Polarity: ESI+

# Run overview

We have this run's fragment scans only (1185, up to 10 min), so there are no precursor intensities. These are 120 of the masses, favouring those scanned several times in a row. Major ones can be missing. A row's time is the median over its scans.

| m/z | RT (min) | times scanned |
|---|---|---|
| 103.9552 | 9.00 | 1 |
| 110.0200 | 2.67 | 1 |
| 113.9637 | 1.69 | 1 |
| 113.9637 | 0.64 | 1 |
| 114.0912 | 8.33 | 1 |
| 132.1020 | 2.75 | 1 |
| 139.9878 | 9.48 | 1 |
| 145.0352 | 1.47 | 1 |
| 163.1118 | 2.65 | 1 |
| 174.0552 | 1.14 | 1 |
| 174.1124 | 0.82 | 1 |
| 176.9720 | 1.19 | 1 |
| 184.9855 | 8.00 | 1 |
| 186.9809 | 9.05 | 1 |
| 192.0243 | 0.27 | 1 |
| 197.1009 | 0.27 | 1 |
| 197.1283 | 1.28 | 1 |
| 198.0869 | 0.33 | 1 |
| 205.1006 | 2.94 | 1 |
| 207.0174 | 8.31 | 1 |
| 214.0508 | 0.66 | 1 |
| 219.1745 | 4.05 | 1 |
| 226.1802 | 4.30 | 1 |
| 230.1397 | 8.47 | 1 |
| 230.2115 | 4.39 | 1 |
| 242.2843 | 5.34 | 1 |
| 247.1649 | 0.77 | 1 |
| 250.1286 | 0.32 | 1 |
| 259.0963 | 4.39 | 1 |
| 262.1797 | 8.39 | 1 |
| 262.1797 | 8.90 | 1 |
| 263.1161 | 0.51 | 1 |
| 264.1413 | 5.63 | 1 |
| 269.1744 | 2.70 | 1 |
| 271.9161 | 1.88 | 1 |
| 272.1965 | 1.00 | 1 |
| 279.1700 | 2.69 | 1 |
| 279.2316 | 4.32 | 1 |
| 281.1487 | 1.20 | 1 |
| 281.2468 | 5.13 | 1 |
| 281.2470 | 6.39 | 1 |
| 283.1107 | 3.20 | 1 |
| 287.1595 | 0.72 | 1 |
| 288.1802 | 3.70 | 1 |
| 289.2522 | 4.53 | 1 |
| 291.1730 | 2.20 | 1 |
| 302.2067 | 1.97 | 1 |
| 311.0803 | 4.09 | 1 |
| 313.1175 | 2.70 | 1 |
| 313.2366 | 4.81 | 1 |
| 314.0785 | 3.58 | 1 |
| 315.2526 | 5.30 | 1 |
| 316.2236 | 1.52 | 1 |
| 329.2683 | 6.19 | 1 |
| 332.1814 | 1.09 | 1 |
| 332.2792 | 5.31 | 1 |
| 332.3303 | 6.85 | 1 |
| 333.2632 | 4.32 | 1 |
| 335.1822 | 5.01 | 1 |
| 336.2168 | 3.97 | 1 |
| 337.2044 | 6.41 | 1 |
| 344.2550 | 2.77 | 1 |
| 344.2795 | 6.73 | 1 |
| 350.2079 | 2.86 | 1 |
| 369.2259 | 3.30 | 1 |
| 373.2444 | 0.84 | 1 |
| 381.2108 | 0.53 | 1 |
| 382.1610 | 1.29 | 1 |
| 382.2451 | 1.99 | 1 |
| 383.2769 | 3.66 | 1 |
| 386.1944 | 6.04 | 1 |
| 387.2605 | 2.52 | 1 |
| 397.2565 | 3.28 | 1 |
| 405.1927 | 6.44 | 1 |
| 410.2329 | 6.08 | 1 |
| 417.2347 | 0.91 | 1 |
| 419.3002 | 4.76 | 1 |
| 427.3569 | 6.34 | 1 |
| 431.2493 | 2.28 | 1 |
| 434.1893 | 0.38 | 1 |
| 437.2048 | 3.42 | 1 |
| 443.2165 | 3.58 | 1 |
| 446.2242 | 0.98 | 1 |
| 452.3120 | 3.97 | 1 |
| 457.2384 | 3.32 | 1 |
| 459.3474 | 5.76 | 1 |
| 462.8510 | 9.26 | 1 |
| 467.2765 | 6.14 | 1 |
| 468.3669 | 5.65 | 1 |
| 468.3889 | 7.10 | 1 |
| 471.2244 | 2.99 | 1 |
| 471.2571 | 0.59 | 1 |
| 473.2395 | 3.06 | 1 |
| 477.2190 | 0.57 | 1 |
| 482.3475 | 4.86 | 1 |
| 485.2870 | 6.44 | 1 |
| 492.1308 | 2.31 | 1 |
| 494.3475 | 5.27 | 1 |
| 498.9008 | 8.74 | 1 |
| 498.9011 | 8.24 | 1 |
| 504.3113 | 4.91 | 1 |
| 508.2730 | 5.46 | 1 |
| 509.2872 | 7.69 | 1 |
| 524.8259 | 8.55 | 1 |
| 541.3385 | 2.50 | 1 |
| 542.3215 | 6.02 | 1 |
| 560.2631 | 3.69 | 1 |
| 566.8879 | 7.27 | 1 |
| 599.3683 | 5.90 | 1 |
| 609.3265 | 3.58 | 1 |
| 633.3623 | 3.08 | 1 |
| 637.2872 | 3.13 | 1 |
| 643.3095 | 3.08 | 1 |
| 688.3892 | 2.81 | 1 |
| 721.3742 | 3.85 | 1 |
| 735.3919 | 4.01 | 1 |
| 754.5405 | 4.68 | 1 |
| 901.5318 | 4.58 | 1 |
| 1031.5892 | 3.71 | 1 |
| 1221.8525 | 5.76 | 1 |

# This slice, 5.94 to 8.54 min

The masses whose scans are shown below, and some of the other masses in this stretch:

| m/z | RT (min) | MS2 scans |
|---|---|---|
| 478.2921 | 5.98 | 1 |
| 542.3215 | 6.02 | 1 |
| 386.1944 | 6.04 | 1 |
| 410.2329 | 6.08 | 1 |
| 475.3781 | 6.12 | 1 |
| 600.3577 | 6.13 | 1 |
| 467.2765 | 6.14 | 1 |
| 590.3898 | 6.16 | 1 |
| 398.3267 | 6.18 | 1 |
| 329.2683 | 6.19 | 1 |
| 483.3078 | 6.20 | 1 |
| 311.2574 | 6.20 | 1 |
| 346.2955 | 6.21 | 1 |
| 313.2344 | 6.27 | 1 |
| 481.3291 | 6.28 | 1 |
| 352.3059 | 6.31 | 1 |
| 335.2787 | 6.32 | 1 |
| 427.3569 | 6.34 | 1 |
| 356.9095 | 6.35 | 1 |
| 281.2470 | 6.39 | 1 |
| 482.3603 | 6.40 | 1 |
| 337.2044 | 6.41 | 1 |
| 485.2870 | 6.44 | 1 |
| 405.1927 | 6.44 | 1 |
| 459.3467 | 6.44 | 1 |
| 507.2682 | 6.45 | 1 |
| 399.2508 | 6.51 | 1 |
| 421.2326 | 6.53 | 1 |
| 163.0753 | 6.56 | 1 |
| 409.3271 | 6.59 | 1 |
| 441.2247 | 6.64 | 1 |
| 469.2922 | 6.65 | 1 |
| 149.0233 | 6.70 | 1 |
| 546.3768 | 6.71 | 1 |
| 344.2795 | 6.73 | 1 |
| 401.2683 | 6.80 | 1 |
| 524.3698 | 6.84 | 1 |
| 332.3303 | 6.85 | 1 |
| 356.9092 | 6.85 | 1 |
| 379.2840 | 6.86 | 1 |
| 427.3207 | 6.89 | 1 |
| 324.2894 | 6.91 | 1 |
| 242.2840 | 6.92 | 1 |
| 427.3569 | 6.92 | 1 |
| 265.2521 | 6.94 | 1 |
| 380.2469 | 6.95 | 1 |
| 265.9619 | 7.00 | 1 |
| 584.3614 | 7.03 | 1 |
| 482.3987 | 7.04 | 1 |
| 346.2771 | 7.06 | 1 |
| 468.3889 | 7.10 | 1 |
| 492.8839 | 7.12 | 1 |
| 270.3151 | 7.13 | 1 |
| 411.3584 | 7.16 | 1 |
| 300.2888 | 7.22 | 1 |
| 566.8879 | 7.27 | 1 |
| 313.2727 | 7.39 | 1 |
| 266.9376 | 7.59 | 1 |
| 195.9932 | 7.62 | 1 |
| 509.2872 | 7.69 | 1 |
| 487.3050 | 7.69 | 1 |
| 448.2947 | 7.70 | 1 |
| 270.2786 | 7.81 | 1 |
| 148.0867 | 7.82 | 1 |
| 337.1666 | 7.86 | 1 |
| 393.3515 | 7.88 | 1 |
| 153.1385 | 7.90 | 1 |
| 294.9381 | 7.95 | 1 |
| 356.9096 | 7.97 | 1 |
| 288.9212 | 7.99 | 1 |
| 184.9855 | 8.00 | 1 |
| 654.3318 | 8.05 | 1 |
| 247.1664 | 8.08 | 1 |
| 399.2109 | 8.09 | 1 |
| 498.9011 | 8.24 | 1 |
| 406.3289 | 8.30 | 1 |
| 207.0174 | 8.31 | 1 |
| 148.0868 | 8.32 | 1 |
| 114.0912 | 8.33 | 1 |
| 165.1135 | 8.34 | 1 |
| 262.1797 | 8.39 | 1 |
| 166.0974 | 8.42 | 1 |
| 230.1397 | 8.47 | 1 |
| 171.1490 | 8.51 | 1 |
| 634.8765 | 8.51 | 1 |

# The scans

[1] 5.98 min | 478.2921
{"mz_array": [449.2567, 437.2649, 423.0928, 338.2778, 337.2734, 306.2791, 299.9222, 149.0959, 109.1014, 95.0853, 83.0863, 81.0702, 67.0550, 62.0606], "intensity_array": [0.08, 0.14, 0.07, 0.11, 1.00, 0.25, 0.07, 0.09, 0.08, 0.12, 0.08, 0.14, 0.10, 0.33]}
[M+H]+ of LPE 18:2, C23H44NO7P (rule-based lipid annotation).
Peaks:
- 437.2649 C21H42O7P+ (loss of C2H3N)
- 337.2734 C21H37O3+
- 306.2791 C20H36NO+
- 149.0959 C10H13O+
- 109.1014 C8H13+
- 95.0853 C7H11+
- 83.0863 C6H11+
- 81.0702 C6H9+
- 67.0550 C5H7+
- 62.0606 C2H8NO+

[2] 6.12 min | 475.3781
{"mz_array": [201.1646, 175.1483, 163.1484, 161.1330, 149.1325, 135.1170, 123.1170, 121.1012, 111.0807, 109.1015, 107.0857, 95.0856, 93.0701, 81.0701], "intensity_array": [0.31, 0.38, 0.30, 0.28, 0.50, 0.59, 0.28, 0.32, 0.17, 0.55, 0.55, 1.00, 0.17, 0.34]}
The ion is C30H51O4+. Class: Prenol lipids.
Peaks:
- 201.1646 C15H21+
- 175.1483 C13H19+
- 163.1484 C12H19+
- 161.1330 C12H17+
- 149.1325 C11H17+
- 135.1170 C10H15+
- 123.1170 C9H15+
- 121.1012 C9H13+
- 111.0807 C7H11O+
- 109.1015 C8H13+
- 107.0857 C8H11+
- 95.0856 C7H11+
- 93.0701 C7H9+
- 81.0701 C6H9+

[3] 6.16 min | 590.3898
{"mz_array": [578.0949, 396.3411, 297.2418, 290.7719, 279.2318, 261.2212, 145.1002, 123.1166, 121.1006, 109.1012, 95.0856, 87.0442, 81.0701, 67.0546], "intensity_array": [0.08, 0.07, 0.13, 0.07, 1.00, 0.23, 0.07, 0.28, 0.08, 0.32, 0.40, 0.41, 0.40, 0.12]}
Ion C30H56NO10+, likely [M+NH4]+ of C30H52O10; structure open.
Peaks:
- 297.2418 C18H33O3+
- 279.2318 C18H31O2+
- 261.2212 C18H29O+
- 123.1166 C9H15+
- 121.1006 C9H13+
- 109.1012 C8H13+
- 95.0856 C7H11+
- 87.0442 C4H7O2+
- 81.0701 C6H9+
- 67.0546 C5H7+

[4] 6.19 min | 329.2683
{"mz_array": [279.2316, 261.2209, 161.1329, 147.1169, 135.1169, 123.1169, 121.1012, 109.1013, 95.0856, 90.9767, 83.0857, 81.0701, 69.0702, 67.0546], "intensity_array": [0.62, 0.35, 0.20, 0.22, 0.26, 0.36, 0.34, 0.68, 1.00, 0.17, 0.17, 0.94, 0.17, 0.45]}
Ion C19H37O4+, likely [M+H]+ of C19H36O4; structure open.
Peaks:
- 279.2316 C18H31O2+
- 261.2209 C18H29O+
- 161.1329 C12H17+
- 147.1169 C11H15+
- 135.1169 C10H15+
- 123.1169 C9H15+
- 121.1012 C9H13+
- 109.1013 C8H13+
- 95.0856 C7H11+
- 83.0857 C6H11+
- 81.0701 C6H9+
- 69.0702 C5H9+
- 67.0546 C5H7+

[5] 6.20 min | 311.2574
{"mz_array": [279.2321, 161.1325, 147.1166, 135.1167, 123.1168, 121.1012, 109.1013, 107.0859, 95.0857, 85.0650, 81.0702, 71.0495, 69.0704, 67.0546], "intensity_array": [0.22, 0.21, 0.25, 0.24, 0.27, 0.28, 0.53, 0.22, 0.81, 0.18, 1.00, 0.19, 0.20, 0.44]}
Elutes with scan 4, and the two masses fit one molecule, C19H36O4, as [M+H]+ there and [M+H-H2O]+ here. So this ion is probably C19H35O3+.
Peaks:
- 279.2321 C18H31O2+ (loss of CH4O)
- 161.1325 C12H17+
- 147.1166 C11H15+
- 135.1167 C10H15+
- 123.1168 C9H15+
- 121.1012 C9H13+
- 109.1013 C8H13+
- 107.0859 C8H11+
- 95.0857 C7H11+
- 85.0650 C5H9O+
- 81.0702 C6H9+
- 71.0495 C4H7O+
- 69.0704 C5H9+
- 67.0546 C5H7+

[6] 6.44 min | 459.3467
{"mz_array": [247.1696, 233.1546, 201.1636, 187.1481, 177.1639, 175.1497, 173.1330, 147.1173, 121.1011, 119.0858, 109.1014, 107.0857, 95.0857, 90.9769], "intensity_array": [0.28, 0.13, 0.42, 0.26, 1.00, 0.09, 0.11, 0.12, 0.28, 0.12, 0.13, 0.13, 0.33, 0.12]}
The ion is C29H47O4+. Class: Prenol lipids.
Peaks:
- 247.1696 C16H23O2+
- 233.1546 C15H21O2+
- 201.1636 C15H21+
- 187.1481 C14H19+
- 177.1639 C13H21+
- 173.1330 C13H17+
- 147.1173 C11H15+
- 121.1011 C9H13+
- 119.0858 C9H11+
- 109.1014 C8H13+
- 107.0857 C8H11+
- 95.0857 C7H11+

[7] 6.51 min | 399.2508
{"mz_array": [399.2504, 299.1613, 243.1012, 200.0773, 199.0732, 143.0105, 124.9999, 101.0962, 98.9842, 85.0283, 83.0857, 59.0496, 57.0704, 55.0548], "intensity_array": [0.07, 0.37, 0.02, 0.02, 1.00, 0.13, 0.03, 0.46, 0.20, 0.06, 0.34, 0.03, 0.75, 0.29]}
Likely Tri(butoxyethyl)phosphate, CCCCOCCOP(=O)(OCCOCCCC)OCCOCCCC (C18H39O7P, [M+H]+). Class: Organic phosphoric acids and derivatives.
Peaks:
- 399.2504 precursor
- 299.1613 C12H28O6P+
- 199.0732 C6H16O5P+
- 143.0105 C2H8O5P+
- 101.0962 C6H13O+
- 98.9842 H4O4P+
- 85.0283 C4H5O2+
- 83.0857 C6H11+
- 57.0704 C4H9+
- 55.0548 C4H7+
Ranked candidates for C18H39O7P [M+H]+:
- Tri(butoxyethyl)phosphate, CCCCOCCOP(=O)(OCCOCCCC)OCCOCCCC (0.86)
- something else (0.14)

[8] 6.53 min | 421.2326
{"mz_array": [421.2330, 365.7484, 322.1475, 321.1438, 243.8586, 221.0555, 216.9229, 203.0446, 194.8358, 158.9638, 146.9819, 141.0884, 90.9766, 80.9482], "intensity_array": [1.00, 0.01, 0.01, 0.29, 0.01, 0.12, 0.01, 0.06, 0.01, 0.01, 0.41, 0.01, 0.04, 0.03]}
Appears at about the same time as scan 7, and together they fit one molecule, C18H39O7P, as [M+H]+ there and [M+Na]+ here. So this ion is probably C18H39NaO7P+.
Peaks:
- 421.2330 precursor
- 321.1438 C12H27NaO6P+
- 221.0555 C6H15NaO5P+
- 203.0446 C6H13NaO4P+
- 146.9819 C2H5NaO4P+
Ranked candidates for C18H39O7P [M+Na]+:
- Tri(butoxyethyl)phosphate, CCCCOCCOP(=O)(OCCOCCCC)OCCOCCCC (0.17)
- something else (0.83)

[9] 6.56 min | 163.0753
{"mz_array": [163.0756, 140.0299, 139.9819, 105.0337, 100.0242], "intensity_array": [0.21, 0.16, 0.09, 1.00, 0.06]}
The ion is C10H11O2+.
Peaks:
- 163.0756 precursor
- 105.0337 C7H5O+ (loss of C3H6O)
Ranked candidates:
- 3-hydroxypropyl benzoate, O=C(OCCCO)c1ccccc1 as [M+H-H2O]+ (0.05)
- Benzoylacetone, CC(=O)CC(=O)c1ccccc1 as [M+H]+ (0.05)
- Allyl benzoate, C=CCOC(=O)c1ccccc1 as [M+H]+ (0.04)
- something else (0.86)

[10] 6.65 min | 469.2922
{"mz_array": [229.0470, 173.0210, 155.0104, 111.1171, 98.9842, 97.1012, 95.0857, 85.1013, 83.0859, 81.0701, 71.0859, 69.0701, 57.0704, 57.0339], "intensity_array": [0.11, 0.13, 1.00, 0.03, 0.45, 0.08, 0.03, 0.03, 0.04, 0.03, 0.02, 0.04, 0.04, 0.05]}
[M+H]+ of LPG O-16:1, C22H45O8P.
Peaks:
- 229.0470 C6H14O7P+
- 173.0210 C3H10O6P+
- 155.0104 C3H8O5P+
- 98.9842 H4O4P+
- 97.1012 C7H13+
- 83.0859 C6H11+
- 69.0701 C5H9+
- 57.0704 C4H9+
- 57.0339 C3H5O+

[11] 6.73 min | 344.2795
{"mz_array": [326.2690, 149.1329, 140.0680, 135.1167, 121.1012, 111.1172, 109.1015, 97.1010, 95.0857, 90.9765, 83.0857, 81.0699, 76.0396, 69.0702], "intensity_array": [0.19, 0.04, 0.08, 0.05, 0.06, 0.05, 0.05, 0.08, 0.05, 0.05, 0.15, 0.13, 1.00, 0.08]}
The ion is C19H38NO4+. Class: Carboxylic acids and derivatives.
Peaks:
- 326.2690 C19H36NO3+ (loss of H2O)
- 149.1329 C11H17+
- 135.1167 C10H15+
- 121.1012 C9H13+
- 111.1172 C8H15+
- 109.1015 C8H13+
- 97.1010 C7H13+
- 95.0857 C7H11+
- 83.0857 C6H11+
- 81.0699 C6H9+
- 76.0396 C2H6NO2+
- 69.0702 C5H9+

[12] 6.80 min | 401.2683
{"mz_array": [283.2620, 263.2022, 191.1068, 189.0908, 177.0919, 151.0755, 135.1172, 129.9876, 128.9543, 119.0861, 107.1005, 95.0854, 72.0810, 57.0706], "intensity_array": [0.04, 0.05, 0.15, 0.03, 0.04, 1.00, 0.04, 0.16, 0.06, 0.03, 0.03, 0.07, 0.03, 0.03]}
Ion C25H37O4+, likely [M+H]+ of C25H36O4; structure open. Class: Prenol lipids.
Peaks:
- 191.1068 C12H15O2+
- 151.0755 C9H11O2+
- 95.0854 C7H11+
Ranked candidates for C25H36O4 [M+H]+:
- 11'-carboxy-gamma-tocotrienol, CC(=CCCC1(C)CCc2cc(O)c(C)c(C)c2O1)CCC=C(C)CCC(=O)O (0.50)
- something else (0.50)

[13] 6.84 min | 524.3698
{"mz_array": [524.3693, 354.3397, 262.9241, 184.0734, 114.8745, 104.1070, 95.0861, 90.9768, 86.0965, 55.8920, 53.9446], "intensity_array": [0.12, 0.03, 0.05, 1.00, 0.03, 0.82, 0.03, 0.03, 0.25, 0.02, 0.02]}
Level 3: LPC 18:0 | C26H54NO7P | [M+H]+.
Peaks:
- 524.3693 precursor
- 184.0734 C5H15NO4P+
- 104.1070 C5H14NO+
- 86.0965 C5H12N+

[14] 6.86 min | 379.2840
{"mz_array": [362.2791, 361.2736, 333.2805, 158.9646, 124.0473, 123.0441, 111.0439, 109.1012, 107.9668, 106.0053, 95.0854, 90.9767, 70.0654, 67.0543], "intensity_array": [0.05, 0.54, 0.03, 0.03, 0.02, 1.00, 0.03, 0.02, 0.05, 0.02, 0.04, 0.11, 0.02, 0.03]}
The ion is C23H39O4+.
Peaks:
- 361.2736 C23H37O3+ (loss of H2O)
- 123.0441 C7H7O2+
- 95.0854 C7H11+

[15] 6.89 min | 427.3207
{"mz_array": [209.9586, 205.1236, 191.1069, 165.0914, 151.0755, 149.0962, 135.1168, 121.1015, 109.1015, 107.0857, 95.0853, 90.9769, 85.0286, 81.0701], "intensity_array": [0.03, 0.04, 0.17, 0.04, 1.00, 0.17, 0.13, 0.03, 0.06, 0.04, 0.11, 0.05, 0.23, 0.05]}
The ion is C28H43O3+. Class: Prenol lipids.
Peaks:
- 191.1069 C12H15O2+
- 151.0755 C9H11O2+
- 149.0962 C10H13O+
- 135.1168 C10H15+
- 109.1015 C8H13+
- 95.0853 C7H11+
- 85.0286 C4H5O2+
- 81.0701 C6H9+
Ranked candidates for C28H42O3 [M+H]+:
- 13'-Hydroxy-gamma-tocotrienol, CC(=CCCC(C)=CCCC(C)=CCCC1(C)CCc2cc(O)c(C)c(C)c2O1)CO (0.13)
- CC(=CCCC1(C)CCc2cc(O)c(C)c(C)c2O1)CCC=C(C)CCC(=O)C(C)C (in silico) (0.03)
- something else (0.84)

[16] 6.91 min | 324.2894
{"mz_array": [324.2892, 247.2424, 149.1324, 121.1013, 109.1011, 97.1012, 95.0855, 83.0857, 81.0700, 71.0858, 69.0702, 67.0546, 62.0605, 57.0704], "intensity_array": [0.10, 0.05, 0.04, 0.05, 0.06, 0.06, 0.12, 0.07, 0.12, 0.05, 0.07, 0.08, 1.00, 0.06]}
[M+H]+ of NAE 18:2, C20H37NO2.
Peaks:
- 324.2892 precursor
- 247.2424 C18H31+ (loss of C2H7NO2)
- 149.1324 C11H17+
- 121.1013 C9H13+
- 109.1011 C8H13+
- 97.1012 C7H13+
- 95.0855 C7H11+
- 83.0857 C6H11+
- 81.0700 C6H9+
- 71.0858 C5H11+
- 69.0702 C5H9+
- 67.0546 C5H7+
- 62.0605 C2H8NO+
- 57.0704 C4H9+

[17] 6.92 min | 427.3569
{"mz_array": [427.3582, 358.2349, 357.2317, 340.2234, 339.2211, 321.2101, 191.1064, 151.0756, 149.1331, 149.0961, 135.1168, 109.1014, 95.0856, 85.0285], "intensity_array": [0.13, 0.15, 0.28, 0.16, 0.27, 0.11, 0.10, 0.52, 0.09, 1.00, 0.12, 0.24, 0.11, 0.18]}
The ion is C29H47O2+.
Peaks:
- 427.3582 precursor
- 191.1064 C12H15O2+
- 151.0756 C9H11O2+
- 149.1331 C11H17+
- 149.0961 C10H13O+
- 135.1168 C10H15+
- 109.1014 C8H13+
- 95.0856 C7H11+
- 85.0285 C4H5O2+
Ranked candidates for C29H46O2 [M+H]+:
- Cholesta-3,5-dien-3-ol acetate, CC(=O)OC1=CC2=CCC3C(CCC4(C)C(C(C)CCCC(C)C)CCC34)C2(C)CC1 (0.32)
- CC1(C)CCC2C(=O)CC3(C)C(=CCC4C5(C)CCC(O)C(C)(C)C5CCC43C)C2C1 (0.04)
- something else (0.64)

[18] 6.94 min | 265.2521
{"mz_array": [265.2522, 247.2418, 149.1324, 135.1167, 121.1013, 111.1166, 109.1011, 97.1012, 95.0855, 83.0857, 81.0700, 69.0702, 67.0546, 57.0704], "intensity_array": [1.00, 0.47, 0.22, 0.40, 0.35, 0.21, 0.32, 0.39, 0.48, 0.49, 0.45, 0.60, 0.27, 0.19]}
The ion is C18H33O+. Class: Fatty Acyls.
Peaks:
- 265.2522 precursor
- 247.2418 C18H31+ (loss of H2O)
- 149.1324 C11H17+
- 135.1167 C10H15+
- 121.1013 C9H13+
- 111.1166 C8H15+
- 109.1011 C8H13+
- 97.1012 C7H13+
- 95.0855 C7H11+
- 83.0857 C6H11+
- 81.0700 C6H9+
- 69.0702 C5H9+
- 67.0546 C5H7+
- 57.0704 C4H9+

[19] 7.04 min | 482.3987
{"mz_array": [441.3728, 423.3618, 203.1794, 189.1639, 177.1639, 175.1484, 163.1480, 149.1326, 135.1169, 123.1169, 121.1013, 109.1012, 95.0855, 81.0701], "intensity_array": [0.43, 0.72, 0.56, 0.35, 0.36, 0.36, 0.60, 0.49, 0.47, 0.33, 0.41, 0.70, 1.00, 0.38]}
Tentative composition C32H52NO2+. Another ion of the same compound would help confirm this.
Peaks:
- 441.3728 C30H49O2+ (loss of C2H3N)
- 423.3618 C30H47O+ (loss of C2H5NO)
- 203.1794 C15H23+
- 189.1639 C14H21+
- 177.1639 C13H21+
- 175.1484 C13H19+
- 163.1480 C12H19+
- 149.1326 C11H17+
- 135.1169 C10H15+
- 123.1169 C9H15+
- 121.1013 C9H13+
- 109.1012 C8H13+
- 95.0855 C7H11+
- 81.0701 C6H9+

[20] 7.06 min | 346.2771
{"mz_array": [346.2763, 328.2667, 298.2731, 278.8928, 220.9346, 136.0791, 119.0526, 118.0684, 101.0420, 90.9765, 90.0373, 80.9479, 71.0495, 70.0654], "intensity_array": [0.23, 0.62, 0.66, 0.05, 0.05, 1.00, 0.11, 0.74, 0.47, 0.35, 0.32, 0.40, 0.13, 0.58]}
Ion C19H40NO2S+, likely [M+H]+ of C19H39NO2S; structure open.
Peaks:
- 346.2763 precursor
- 328.2667 C19H38NOS+ (loss of H2O)
- 298.2731 C18H36NO2+ (loss of CH4S)
- 136.0791 C5H14NOS+
- 119.0526 C5H11OS+
- 118.0684 C5H12NS+
- 101.0420 C5H9S+
- 90.0373 C3H8NS+
- 71.0495 C4H7O+
- 70.0654 C4H8N+

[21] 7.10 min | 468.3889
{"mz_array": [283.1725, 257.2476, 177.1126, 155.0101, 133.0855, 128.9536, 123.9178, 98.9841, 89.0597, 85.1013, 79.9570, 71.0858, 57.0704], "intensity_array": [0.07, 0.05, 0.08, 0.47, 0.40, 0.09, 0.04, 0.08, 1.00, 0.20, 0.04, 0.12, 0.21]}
Ion C24H54NO7+, likely [M+NH4]+ of C24H50O7; structure open. Class: Organooxygen compounds.
Peaks:
- 257.2476 C16H33O2+
- 85.1013 C6H13+
- 71.0858 C5H11+
- 57.0704 C4H9+
Ranked candidates for C24H50O7 [M+NH4]+:
- Hexaethylene glycol monododecyl ether, CCCCCCCCCCCCOCCOCCOCCOCCOCCOCCO (0.50)
- something else (0.50)

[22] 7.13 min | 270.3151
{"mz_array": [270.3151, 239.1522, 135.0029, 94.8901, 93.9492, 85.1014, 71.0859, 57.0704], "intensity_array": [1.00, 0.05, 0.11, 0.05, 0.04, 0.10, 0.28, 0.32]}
The ion is C18H40N+. Class: Organonitrogen compounds.
Peaks:
- 270.3151 precursor
- 85.1014 C6H13+
- 71.0859 C5H11+
- 57.0704 C4H9+

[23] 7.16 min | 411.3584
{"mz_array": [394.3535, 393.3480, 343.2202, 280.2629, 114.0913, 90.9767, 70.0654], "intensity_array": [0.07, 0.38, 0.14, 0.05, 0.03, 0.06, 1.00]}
Tentative composition C24H47N2O3+.
Peaks:
- 393.3480 C24H45N2O2+ (loss of H2O)
- 280.2629 C18H34NO+
- 70.0654 C4H8N+

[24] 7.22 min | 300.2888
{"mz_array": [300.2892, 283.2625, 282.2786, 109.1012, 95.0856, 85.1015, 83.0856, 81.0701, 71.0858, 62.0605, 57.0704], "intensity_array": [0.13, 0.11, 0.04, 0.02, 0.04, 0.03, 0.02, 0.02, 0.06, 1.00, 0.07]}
[M+H]+ of Palmitoylethanolamide (C18H37NO2); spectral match. CCCCCCCCCCCCCCCC(=O)NCCO The spectrum does not place double bonds or branches.
Peaks:
- 300.2892 precursor
- 283.2625 C18H35O2+ (loss of NH3)
- 282.2786 C18H36NO+ (loss of H2O)
- 109.1012 C8H13+
- 95.0856 C7H11+
- 85.1015 C6H13+
- 83.0856 C6H11+
- 81.0701 C6H9+
- 71.0858 C5H11+
- 62.0605 C2H8NO+
- 57.0704 C4H9+

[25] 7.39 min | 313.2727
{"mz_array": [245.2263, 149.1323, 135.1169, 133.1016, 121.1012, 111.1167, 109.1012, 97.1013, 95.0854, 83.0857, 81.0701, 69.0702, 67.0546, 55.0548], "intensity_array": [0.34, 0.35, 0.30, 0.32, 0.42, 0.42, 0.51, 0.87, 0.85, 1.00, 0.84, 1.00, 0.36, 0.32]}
The ion is C19H37O3+. Class: Fatty Acyls.
Peaks:
- 245.2263 C18H29+
- 149.1323 C11H17+
- 135.1169 C10H15+
- 133.1016 C10H13+
- 121.1012 C9H13+
- 111.1167 C8H15+
- 109.1012 C8H13+
- 97.1013 C7H13+
- 95.0854 C7H11+
- 83.0857 C6H11+
- 81.0701 C6H9+
- 69.0702 C5H9+
- 67.0546 C5H7+
- 55.0548 C4H7+

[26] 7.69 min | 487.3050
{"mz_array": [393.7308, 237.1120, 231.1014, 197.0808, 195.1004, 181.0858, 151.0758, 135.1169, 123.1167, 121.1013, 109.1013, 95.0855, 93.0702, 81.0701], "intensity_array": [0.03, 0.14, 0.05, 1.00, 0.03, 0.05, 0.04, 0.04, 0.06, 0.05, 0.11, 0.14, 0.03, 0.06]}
The ion is C29H43O6+.
Peaks:
- 237.1120 C13H17O4+
- 231.1014 C14H15O3+
- 197.0808 C10H13O4+
- 181.0858 C10H13O3+
- 123.1167 C9H15+
- 121.1013 C9H13+
- 109.1013 C8H13+
- 95.0855 C7H11+
- 81.0701 C6H9+

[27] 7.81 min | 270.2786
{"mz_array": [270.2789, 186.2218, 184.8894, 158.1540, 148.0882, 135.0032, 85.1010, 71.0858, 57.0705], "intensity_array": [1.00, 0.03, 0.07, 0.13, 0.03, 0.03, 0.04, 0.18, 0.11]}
Ion C17H36NO+, likely [M+H]+ of C17H35NO; structure open.
Peaks:
- 270.2789 precursor
- 186.2218 C12H28N+ (loss of C5H8O)
- 158.1540 C9H20NO+
- 85.1010 C6H13+
- 71.0858 C5H11+
- 57.0705 C4H9+
Ranked candidates for C17H35NO [M+H]+:
- N-octylnonanamide, CCCCCCCCNC(=O)CCCCCCCC (0.14)
- N,N-bis(2-ethylhexyl)formamide, CCCCC(CC)CN(C=O)CC(CC)CCCC (0.12)
- N,N-dioctylformamide, CCCCCCCCN(C=O)CCCCCCCC (0.04)
- 7-methyl-N-octyloctanamide, CCCCCCCCNC(=O)CCCCCC(C)C (0.04)
- something else (0.66)

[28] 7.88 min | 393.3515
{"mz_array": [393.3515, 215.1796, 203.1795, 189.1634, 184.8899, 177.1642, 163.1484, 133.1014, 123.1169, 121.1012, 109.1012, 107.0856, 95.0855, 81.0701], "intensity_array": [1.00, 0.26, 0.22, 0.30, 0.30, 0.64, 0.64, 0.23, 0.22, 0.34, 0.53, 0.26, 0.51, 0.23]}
The ion is C29H45+.
Peaks:
- 393.3515 precursor
- 215.1796 C16H23+
- 203.1795 C15H23+
- 189.1634 C14H21+
- 177.1642 C13H21+
- 163.1484 C12H19+
- 133.1014 C10H13+
- 123.1169 C9H15+
- 121.1012 C9H13+
- 109.1012 C8H13+
- 107.0856 C8H11+
- 95.0855 C7H11+
- 81.0701 C6H9+

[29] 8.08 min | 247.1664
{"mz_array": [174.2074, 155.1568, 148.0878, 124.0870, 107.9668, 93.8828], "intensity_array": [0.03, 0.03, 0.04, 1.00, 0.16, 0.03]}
The ion is C12H19N6+.
Peaks:
- 124.0870 C6H10N3+

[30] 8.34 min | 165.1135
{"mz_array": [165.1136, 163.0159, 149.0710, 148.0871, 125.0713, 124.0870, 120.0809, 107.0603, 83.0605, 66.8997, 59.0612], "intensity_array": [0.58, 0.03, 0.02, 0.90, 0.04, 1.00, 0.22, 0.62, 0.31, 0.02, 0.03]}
The ion is C8H13N4+.
Peaks:
- 165.1136 precursor
- 148.0871 C8H10N3+ (loss of NH3)
- 124.0870 C6H10N3+ (loss of C2H3N)
- 107.0603 C6H7N2+ (loss of C2H6N2)
- 83.0605 C4H7N2+ (loss of C4H6N2)

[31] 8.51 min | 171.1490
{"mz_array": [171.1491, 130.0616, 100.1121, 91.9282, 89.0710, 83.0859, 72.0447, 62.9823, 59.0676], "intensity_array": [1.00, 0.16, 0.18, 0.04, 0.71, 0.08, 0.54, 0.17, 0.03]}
Ion C9H19N2O+, likely [M+H]+ of C9H18N2O; structure open.
Peaks:
- 171.1491 precursor
- 100.1121 C6H14N+ (loss of C3H5NO)
- 89.0710 C3H9N2O+ (loss of C6H10)
- 83.0859 C6H11+ (loss of C3H8N2O)
- 72.0447 C3H6NO+ (loss of C6H13N)

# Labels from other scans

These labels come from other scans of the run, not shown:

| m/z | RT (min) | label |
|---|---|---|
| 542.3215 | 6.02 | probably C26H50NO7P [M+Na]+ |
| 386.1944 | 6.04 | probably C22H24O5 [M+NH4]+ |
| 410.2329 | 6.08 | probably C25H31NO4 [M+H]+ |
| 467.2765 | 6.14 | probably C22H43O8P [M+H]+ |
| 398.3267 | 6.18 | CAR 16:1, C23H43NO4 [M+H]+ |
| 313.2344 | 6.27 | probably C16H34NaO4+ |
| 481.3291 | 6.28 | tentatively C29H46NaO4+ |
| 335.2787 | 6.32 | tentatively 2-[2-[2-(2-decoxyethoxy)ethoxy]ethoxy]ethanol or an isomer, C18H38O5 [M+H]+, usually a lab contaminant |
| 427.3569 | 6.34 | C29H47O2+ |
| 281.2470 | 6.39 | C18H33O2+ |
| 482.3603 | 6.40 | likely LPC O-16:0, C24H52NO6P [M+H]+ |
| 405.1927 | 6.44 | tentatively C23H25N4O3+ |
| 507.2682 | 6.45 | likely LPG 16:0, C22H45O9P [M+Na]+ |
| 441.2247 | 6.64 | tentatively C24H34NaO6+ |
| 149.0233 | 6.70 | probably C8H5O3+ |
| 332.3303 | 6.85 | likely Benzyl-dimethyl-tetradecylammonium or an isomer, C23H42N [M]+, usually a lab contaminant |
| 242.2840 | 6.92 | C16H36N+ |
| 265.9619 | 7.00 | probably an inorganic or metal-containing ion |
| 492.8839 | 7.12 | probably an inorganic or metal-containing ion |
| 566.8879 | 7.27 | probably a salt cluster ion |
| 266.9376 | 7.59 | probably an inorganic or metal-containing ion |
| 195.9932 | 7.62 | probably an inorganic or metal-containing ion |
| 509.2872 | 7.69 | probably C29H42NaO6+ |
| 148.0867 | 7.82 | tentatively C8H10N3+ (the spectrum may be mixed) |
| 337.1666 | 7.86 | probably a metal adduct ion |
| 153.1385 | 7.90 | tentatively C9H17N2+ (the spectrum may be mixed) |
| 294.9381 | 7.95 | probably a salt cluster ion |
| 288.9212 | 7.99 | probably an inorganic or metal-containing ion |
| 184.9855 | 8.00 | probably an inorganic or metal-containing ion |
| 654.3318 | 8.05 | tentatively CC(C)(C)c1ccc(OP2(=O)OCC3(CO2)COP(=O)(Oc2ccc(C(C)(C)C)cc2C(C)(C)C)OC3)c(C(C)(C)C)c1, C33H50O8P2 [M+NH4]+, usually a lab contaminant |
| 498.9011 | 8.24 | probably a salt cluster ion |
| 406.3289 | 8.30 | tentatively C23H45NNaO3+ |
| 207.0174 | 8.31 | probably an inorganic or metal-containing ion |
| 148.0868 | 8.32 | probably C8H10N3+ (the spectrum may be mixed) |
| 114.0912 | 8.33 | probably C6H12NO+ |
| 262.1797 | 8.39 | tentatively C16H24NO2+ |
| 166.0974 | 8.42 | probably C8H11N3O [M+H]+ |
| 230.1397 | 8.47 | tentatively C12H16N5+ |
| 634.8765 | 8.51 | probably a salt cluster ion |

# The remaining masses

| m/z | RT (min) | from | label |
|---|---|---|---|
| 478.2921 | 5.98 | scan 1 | LPE 18:2, C23H44NO7P [M+H]+ |
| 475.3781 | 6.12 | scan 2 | C30H51O4+ |
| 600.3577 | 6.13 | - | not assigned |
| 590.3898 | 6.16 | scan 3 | probably C30H52O10 [M+NH4]+ |
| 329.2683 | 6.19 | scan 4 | probably C19H36O4 [M+H]+ |
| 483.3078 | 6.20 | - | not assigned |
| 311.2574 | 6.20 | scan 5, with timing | probably [M+H-H2O]+ of the molecule that gives 329.2683 (C19H36O4) |
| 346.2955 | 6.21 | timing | probably [M+NH4]+ of the molecule that gives 329.2683 (C19H36O4) |
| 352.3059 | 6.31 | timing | probably [M+NH4]+ of the molecule that gives 335.2787 (C18H38O5), usually a lab contaminant |
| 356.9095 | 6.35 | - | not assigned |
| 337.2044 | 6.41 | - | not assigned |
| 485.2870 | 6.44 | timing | probably [M+H]+ of the molecule that gives 507.2682 (likely LPG 16:0) |
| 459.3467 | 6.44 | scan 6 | C29H47O4+ |
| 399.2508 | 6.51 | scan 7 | likely Tri(butoxyethyl)phosphate, C18H39O7P [M+H]+, usually a lab contaminant |
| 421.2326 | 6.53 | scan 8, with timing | probably [M+Na]+ of the molecule that gives 399.2508 (likely Tri(butoxyethyl)phosphate), usually a lab contaminant |
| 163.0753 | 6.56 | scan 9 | C10H11O2+ |
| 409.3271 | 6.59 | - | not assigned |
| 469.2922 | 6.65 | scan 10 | LPG O-16:1, C22H45O8P [M+H]+ |
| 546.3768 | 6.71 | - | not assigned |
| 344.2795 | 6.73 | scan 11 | C19H38NO4+ |
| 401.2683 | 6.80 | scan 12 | probably C25H36O4 [M+H]+ |
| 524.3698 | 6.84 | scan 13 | LPC 18:0, C26H54NO7P [M+H]+ |
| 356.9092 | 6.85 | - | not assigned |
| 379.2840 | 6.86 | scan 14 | C23H39O4+ |
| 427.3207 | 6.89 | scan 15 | C28H43O3+ |
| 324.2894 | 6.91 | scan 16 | NAE 18:2, C20H37NO2 [M+H]+ |
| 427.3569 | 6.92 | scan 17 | C29H47O2+ |
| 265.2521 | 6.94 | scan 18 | C18H33O+ |
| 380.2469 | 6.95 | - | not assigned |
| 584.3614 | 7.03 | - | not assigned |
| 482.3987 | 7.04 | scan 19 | tentatively C32H52NO2+ |
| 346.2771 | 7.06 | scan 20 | probably C19H39NO2S [M+H]+ |
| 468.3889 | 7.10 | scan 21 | probably C24H50O7 [M+NH4]+ |
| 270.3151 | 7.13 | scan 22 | C18H40N+ |
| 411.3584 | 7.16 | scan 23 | tentatively C24H47N2O3+ |
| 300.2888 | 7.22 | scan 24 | putatively Palmitoylethanolamide or an isomer, C18H37NO2 [M+H]+ |
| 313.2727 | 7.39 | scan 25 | C19H37O3+ |
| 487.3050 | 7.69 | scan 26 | C29H43O6+ |
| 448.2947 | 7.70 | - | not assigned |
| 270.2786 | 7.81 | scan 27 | probably C17H35NO [M+H]+ |
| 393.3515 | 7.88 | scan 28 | C29H45+ |
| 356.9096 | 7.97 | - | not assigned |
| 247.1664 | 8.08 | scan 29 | C12H19N6+ |
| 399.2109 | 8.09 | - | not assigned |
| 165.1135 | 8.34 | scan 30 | C8H13N4+ |
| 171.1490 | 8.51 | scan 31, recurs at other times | probably C9H18N2O [M+H]+ (perhaps background, or a peak's tail) |

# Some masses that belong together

- At 6.19 min, 3 masses probably come from one molecule, C19H36O4: 329.2683 [M+H]+, 346.2955 [M+NH4]+ and 311.2574 [M+H-H2O]+.
- At 6.32 min, 2 masses probably come from one molecule, tentatively 2-[2-[2-(2-decoxyethoxy)ethoxy]ethoxy]ethanol or an isomer (C18H38O5), usually a lab contaminant: 335.2787 [M+H]+ and 352.3059 [M+NH4]+.
- At 6.45 min, 2 masses probably come from one molecule, likely LPG 16:0 (C22H45O9P): 507.2682 [M+Na]+ and 485.2870 [M+H]+.
- At 6.51 min, 2 masses probably come from one molecule, likely Tri(butoxyethyl)phosphate (C18H39O7P), usually a lab contaminant: 399.2508 [M+H]+ and 421.2326 [M+Na]+.